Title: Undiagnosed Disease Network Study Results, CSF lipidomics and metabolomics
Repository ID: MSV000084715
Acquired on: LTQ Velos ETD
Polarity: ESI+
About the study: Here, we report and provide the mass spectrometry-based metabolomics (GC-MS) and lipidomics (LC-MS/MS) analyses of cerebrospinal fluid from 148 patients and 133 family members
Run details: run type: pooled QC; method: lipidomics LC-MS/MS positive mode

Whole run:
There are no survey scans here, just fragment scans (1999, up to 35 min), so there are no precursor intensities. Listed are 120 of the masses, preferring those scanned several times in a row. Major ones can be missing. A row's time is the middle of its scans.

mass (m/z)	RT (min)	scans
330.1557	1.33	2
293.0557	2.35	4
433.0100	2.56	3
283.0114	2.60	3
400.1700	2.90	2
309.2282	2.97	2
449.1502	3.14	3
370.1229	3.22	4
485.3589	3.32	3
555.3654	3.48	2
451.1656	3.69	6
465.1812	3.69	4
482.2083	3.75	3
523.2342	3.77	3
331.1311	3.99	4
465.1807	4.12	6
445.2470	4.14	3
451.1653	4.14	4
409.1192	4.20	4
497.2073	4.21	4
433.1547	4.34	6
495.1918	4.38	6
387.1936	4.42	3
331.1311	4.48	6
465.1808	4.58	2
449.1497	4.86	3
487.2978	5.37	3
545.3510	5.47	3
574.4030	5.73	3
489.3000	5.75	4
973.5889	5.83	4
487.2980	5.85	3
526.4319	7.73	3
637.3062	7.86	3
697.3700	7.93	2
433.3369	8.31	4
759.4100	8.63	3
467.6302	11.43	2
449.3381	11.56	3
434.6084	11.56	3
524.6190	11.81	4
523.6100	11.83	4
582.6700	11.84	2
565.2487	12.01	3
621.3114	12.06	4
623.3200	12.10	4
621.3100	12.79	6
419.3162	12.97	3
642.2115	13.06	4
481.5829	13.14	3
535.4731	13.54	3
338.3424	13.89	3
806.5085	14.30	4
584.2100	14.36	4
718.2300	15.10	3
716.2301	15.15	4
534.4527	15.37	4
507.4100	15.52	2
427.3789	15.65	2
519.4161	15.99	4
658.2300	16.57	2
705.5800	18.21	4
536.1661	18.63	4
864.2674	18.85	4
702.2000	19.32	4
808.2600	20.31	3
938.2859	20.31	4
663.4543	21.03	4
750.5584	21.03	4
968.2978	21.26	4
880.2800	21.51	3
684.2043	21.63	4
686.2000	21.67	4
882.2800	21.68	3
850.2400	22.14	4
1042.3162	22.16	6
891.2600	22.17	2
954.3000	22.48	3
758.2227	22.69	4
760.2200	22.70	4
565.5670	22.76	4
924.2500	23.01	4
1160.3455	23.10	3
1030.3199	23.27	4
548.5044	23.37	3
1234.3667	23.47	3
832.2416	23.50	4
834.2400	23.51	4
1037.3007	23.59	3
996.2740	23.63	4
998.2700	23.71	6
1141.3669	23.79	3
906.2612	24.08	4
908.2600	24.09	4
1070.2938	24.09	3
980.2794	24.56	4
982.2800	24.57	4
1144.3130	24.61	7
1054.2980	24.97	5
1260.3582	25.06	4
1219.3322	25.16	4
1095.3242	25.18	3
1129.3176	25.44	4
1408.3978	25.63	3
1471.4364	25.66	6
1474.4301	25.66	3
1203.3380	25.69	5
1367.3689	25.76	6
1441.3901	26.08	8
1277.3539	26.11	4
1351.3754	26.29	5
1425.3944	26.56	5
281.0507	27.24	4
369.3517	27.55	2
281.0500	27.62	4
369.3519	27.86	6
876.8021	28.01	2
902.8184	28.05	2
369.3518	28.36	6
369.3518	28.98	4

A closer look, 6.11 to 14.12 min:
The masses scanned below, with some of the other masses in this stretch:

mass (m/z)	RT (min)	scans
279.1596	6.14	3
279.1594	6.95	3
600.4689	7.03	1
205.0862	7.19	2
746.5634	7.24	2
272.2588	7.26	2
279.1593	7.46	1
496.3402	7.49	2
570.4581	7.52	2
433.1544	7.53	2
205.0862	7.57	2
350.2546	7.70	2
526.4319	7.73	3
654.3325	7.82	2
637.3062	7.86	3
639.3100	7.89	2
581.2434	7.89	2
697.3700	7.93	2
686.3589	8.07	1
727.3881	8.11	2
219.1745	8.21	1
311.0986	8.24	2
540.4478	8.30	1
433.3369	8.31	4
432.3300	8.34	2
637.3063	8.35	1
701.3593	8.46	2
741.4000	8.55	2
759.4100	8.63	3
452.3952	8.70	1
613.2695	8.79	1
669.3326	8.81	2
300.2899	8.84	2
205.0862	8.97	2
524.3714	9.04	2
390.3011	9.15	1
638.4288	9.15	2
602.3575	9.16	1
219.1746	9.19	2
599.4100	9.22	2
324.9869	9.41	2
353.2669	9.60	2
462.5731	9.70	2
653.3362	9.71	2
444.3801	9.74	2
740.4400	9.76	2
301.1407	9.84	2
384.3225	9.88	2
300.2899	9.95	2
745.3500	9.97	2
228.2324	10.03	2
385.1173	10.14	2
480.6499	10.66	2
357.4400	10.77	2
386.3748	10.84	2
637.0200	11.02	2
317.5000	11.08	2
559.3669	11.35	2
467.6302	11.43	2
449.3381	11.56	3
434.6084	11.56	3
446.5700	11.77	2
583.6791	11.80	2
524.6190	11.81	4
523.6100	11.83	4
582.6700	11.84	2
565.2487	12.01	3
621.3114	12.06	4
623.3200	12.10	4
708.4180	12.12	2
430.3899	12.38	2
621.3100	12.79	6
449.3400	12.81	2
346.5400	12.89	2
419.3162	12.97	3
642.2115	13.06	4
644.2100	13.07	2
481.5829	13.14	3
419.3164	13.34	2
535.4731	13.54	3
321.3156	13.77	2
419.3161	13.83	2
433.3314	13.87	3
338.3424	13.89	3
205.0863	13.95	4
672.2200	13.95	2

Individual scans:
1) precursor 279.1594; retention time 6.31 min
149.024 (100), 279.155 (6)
Tentatively Dibutyl phthalate, CCCCOC(=O)c1ccccc1C(=O)OCCCC or a related isomer (C16H22O4, [M+H]+). Class: Benzene and substituted derivatives.
Peak assignments: 149.024 C8H5O3+

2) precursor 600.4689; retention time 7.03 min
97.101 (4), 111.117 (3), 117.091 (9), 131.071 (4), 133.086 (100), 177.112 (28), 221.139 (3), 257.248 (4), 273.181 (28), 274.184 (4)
Likely Polidocanol, CCCCCCCCCCCCOCCOCCOCCOCCOCCOCCOCCOCCOCCO or a close isomer (C30H62O10, [M+NH4]+). Class: Organooxygen compounds.
Peak assignments: 97.101 C7H13+ | 117.091 C6H13O2+ | 131.071 C6H11O3+ | 133.086 C6H13O3+ | 177.112 C8H17O4+

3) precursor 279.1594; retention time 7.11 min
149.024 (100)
Tentatively Dibutyl phthalate, CCCCOC(=O)c1ccccc1C(=O)OCCCC or a related isomer (C16H22O4, [M+H]+). Class: Benzene and substituted derivatives.
Peak assignments: 149.024 C8H5O3+

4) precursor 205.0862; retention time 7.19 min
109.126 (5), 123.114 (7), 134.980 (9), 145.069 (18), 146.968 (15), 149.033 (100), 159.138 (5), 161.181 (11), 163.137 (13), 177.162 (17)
Tentative composition C12H13O3+. This scan alone may not settle the call. Some main peaks are unassigned, so the spectrum may be mixed.

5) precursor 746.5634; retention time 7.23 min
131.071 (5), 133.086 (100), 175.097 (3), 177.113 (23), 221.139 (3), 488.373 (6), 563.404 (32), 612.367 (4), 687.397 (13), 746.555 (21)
Tentative composition C37H80NO13+.
Peak assignments: 131.071 C6H11O3+ | 133.086 C6H13O3+ | 177.113 C8H17O4+
Candidates for C37H76O13 [M+NH4]+, with the chance of each: CCCCCCCCCCCCCOCCOCCOCCOCCOCCOCCOCCOCCOCCOCCOCCOCCO 44% | none of these 56%

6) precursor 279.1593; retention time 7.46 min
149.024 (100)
Tentatively Dibutyl phthalate, CCCCOC(=O)c1ccccc1C(=O)OCCCC or a related isomer (C16H22O4, [M+H]+). Class: Benzene and substituted derivatives.
Peak assignments: 149.024 C8H5O3+

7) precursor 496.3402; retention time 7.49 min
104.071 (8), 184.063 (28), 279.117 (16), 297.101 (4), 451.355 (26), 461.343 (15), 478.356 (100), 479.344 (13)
Composition C24H51NO7P+; not identified further. This scan alone may not settle the call. Some main peaks are unassigned, so the spectrum may be mixed.

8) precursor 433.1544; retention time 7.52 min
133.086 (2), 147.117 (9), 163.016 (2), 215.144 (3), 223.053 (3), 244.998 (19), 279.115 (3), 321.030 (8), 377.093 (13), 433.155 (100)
Tentative formulas, best first: C19H31O7P2+, score 0.45; C24H27NaO4P+, score 0.12. Mass differences fit C4H8 to 377.093. By mass alone: 147.117 C11H15+, 133.086 C6H13O3+.

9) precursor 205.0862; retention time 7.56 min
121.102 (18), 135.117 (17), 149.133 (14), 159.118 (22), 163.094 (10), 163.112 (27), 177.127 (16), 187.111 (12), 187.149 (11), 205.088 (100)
Unassigned.

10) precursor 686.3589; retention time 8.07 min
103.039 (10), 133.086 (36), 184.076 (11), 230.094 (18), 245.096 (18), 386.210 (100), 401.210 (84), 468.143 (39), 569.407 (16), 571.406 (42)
By mass alone: 133.086 C6H13O3+, 103.039 C4H7O3+.

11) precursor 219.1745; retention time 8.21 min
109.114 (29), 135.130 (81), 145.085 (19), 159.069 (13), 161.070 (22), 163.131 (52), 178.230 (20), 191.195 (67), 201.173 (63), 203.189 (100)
Tentative composition C15H23O+. This scan alone may not settle the call. Some main peaks are unassigned, so the spectrum may be mixed.

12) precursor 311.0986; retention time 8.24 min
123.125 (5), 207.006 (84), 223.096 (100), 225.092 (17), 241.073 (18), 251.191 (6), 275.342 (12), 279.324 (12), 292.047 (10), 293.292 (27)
Reads as siloxane background ion. This scan alone may not settle the call.

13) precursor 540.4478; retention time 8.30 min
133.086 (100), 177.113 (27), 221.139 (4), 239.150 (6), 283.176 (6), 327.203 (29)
Tentatively CCCCCCCCCCCCCCOCCOCCOCCOCCOCCOCCOCCO or a related isomer (C28H58O8, [M+NH4]+). Class: Organooxygen compounds.
Peak assignments: 239.150 C10H23O6+ | 283.176 C12H27O7+ | 327.203 C14H31O8+

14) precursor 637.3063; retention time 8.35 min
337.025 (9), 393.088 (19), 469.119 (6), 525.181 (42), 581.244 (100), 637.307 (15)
Tentative formulas, best first: C29H49O15+, score 0.75. If right, neutral C29H48O15, [M+H]+. If C29H49O15+: assigned ions: 581.244 C25H41O15+, 525.181 C21H33O15+, 469.119 C17H25O15+, 393.088 C11H21O15+. Mass differences fit C4H8 to 581.244.

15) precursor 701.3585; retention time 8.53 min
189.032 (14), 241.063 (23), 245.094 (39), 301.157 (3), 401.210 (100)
Tentative composition C35H59O10P2+.
Peak assignments: 189.032 C7H10O4P+ | 241.063 C11H14O4P+ | 245.094 C11H18O4P+ | 401.210 C20H34O6P+

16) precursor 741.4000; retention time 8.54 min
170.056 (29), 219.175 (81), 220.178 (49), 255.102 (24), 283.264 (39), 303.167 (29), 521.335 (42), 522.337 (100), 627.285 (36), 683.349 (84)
By mass alone: 170.056 C6H8N3O3+.

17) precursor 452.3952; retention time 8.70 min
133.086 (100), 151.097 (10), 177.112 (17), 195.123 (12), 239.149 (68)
Tentatively CCCCCCCCCCCCCCOCCOCCOCCOCCOCCO or a related isomer (C24H50O6, [M+NH4]+). Class: Organooxygen compounds.
Peak assignments: 151.097 C6H15O4+ | 195.123 C8H19O5+ | 239.149 C10H23O6+

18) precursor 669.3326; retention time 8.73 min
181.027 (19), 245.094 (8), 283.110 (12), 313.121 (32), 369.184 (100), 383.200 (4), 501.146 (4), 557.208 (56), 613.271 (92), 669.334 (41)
Tentative formulas, best first: C34H55O9P2+, score 0.18. Mass differences fit C4H8 to 613.271.

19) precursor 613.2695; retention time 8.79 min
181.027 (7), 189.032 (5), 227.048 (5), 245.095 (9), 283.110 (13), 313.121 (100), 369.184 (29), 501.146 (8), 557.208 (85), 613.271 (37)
Tentative formulas, best first: C30H47O9P2+, score 0.38. Mass differences fit C4H8 to 557.208.

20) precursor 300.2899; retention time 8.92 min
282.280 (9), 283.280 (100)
Composition C18H38NO2+; not identified further. Some main peaks are unassigned, so the spectrum may be mixed.

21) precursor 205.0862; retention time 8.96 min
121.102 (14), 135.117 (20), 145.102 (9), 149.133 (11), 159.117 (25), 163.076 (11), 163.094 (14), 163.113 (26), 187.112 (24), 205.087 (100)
Tentative composition C12H13O3+. This scan alone may not settle the call.

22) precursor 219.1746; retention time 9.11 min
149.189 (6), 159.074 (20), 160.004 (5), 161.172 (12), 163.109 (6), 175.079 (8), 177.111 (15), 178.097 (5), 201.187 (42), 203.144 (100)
Ion C15H23O+, likely [M+H]+ of C15H22O; structure open.
Peak assignments: 203.144 C14H19O+ loss of CH4

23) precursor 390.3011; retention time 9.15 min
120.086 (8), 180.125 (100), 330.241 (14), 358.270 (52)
Tentative composition C24H40NO3+. This scan alone may not settle the call. Some main peaks are unassigned, so the spectrum may be mixed.

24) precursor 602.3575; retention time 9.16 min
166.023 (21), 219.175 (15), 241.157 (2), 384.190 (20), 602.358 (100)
[M+Na]+ of C34H49N3O5, probably Cn1c(=O)n(Cc2cc(C(C)(C)C)c(O)c(C(C)(C)C)c2)c(=O)n(Cc2cc(C(C)(C)C)c(O)c(C(C)(C)C)c2)c1=O. Class: Benzene and substituted derivatives.
Peak assignments: 166.023 C4H5N3NaO3+ | 219.175 C15H23O+ from *Cc1cc(C(C)(C)C)c(O)c(C(C)(C)C)c1 | 241.157 C15H22NaO+ | 384.190 C19H27N3NaO4+ | 602.358 C34H49N3NaO5+ precursor
Candidates for C34H49N3O5 [M+Na]+, with the chance of each: Cn1c(=O)n(Cc2cc(C(C)(C)C)c(O)c(C(C)(C)C)c2)c(=O)n(Cc2cc(C(C)(C)C)c(O)c(C(C)(C)C)c2)c1=O 77% | none of these 23%

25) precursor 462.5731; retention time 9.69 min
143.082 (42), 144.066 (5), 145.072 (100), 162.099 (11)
By mass alone: 144.066 C6H10NO3+, 143.082 C6H11N2O2+.

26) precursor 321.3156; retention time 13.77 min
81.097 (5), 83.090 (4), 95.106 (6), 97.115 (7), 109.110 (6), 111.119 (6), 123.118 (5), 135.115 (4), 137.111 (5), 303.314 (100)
Composition C22H41O+; not identified further. This scan alone may not settle the call. Some main peaks are unassigned, so the spectrum may be mixed.

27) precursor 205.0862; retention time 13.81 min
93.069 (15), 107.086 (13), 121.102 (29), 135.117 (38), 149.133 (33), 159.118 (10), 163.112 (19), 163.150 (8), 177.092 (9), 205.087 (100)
Composition C12H13O3+; not identified further. This scan alone may not settle the call.

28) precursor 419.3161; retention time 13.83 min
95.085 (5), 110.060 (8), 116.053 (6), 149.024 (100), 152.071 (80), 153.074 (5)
Tentative composition C26H43O4+.
Peak assignments: 95.085 C7H11+ | 149.024 C8H5O3+

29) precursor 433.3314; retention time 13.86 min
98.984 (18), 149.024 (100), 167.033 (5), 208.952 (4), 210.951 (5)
Tentative composition C27H45O4+.
Peak assignments: 149.024 C8H5O3+
Candidates for C27H44O4 [M+H]+, with the chance of each: 2-O-decyl 1-O-nonyl benzene-1,2-dicarboxylate, CCCCCCCCCCOC(=O)c1ccccc1C(=O)OCCCCCCCCC 16% | none of these 84%

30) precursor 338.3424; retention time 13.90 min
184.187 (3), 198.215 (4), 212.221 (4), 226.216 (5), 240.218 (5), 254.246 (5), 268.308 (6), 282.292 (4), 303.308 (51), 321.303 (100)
Tentative composition C22H44NO+.

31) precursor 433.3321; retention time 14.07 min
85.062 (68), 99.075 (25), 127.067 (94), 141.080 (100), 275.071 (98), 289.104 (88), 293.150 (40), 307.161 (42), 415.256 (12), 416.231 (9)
Tentative composition C27H45O4+. This scan alone may not settle the call. Some main peaks are unassigned, so the spectrum may be mixed.

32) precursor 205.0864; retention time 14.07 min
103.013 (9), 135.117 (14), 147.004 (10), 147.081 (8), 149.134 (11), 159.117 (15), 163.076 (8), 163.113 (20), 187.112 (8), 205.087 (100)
Composition C12H13O3+; not identified further. This scan alone may not settle the call.

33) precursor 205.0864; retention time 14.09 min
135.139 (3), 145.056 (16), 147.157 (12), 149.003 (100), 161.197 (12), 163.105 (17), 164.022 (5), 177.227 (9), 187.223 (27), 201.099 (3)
Composition C12H13O3+; not identified further. This scan alone may not settle the call. Some main peaks are unassigned, so the spectrum may be mixed.

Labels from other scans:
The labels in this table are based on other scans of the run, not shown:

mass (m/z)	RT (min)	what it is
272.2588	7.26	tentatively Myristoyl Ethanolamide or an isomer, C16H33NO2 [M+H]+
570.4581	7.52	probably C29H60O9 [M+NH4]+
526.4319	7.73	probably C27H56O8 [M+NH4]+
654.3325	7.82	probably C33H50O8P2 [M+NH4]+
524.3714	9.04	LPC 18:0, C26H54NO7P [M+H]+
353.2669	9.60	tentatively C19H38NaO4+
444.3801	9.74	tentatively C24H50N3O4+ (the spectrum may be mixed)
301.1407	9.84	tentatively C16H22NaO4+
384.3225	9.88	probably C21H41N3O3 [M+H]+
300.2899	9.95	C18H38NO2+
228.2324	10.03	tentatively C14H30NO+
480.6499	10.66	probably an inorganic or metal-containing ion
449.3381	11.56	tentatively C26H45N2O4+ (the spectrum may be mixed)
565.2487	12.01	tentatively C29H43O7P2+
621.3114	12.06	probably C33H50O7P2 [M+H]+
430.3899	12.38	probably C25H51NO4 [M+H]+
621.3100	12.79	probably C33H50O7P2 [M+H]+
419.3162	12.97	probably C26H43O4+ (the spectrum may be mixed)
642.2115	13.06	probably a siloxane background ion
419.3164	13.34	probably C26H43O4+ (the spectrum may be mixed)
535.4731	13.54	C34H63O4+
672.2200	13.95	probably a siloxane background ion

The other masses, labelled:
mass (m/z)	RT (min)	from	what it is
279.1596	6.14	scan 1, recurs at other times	tentatively Dibutyl phthalate or an isomer, C16H22O4 [M+H]+, usually a lab contaminant (perhaps background, or a peak's tail)
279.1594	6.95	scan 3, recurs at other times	tentatively Dibutyl phthalate or an isomer, C16H22O4 [M+H]+, usually a lab contaminant (perhaps background, or a peak's tail)
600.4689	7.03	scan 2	likely Polidocanol or an isomer, C30H62O10 [M+NH4]+, usually a lab contaminant
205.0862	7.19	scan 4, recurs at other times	tentatively C12H13O3+ (the spectrum may be mixed) (perhaps background, or a peak's tail)
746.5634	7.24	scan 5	tentatively C37H80NO13+
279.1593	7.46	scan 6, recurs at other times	tentatively Dibutyl phthalate or an isomer, C16H22O4 [M+H]+, usually a lab contaminant (perhaps background, or a peak's tail)
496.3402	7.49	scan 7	probably C24H51NO7P+ (the spectrum may be mixed)
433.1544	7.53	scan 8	unknown
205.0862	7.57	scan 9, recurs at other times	unknown (perhaps background, or a peak's tail)
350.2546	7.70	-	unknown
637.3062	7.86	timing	probably [M+H]+ of the molecule that gives 654.3325 (C33H50O8P2)
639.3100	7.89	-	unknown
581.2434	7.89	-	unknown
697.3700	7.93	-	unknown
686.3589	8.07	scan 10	unknown
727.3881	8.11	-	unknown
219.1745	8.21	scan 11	tentatively C15H23O+ (the spectrum may be mixed)
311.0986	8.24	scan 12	probably a siloxane background ion
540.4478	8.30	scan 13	tentatively CCCCCCCCCCCCCCOCCOCCOCCOCCOCCOCCOCCO or an isomer, C28H58O8 [M+NH4]+, usually a lab contaminant
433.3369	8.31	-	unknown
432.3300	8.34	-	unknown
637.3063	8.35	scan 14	unknown
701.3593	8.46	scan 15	tentatively C35H59O10P2+
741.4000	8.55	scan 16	unknown
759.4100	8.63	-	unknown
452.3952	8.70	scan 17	tentatively CCCCCCCCCCCCCCOCCOCCOCCOCCOCCO or an isomer, C24H50O6 [M+NH4]+, usually a lab contaminant
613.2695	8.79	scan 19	unknown
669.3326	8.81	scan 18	unknown
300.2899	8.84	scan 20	probably C18H38NO2+ (the spectrum may be mixed)
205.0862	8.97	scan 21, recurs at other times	tentatively C12H13O3+ (perhaps background, or a peak's tail)
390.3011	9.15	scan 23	tentatively C24H40NO3+ (the spectrum may be mixed)
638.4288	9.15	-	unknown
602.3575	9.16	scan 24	likely Cn1c(=O)n(Cc2cc(C(C)(C)C)c(O)c(C(C)(C)C)c2)c(=O)n(Cc2cc(C(C)(C)C)c(O)c(C(C)(C)C)c2)c1=O, C34H49N3O5 [M+Na]+, usually a lab contaminant
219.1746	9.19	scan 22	probably C15H22O [M+H]+
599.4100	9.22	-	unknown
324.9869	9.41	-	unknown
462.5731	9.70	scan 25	unknown
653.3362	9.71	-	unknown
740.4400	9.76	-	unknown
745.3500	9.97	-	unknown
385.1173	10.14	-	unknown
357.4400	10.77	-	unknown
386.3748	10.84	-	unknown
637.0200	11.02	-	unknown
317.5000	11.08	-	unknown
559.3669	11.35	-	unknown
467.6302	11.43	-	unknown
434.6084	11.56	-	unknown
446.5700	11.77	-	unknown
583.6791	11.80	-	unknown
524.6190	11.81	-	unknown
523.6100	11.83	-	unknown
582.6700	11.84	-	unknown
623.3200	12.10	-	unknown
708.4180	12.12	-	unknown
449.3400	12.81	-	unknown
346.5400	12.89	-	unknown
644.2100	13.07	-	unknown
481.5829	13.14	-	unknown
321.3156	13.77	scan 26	probably C22H41O+ (the spectrum may be mixed)
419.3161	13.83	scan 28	tentatively C26H43O4+
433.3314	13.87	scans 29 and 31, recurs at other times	tentatively C27H45O4+ (perhaps background, or a peak's tail)
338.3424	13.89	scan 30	tentatively C22H44NO+
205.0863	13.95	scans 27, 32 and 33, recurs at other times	probably C12H13O3+ (perhaps background, or a peak's tail)

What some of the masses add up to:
- At 7.82 min, 2 masses probably come from one molecule, C33H50O8P2: 654.3325 [M+NH4]+ and 637.3062 [M+H]+.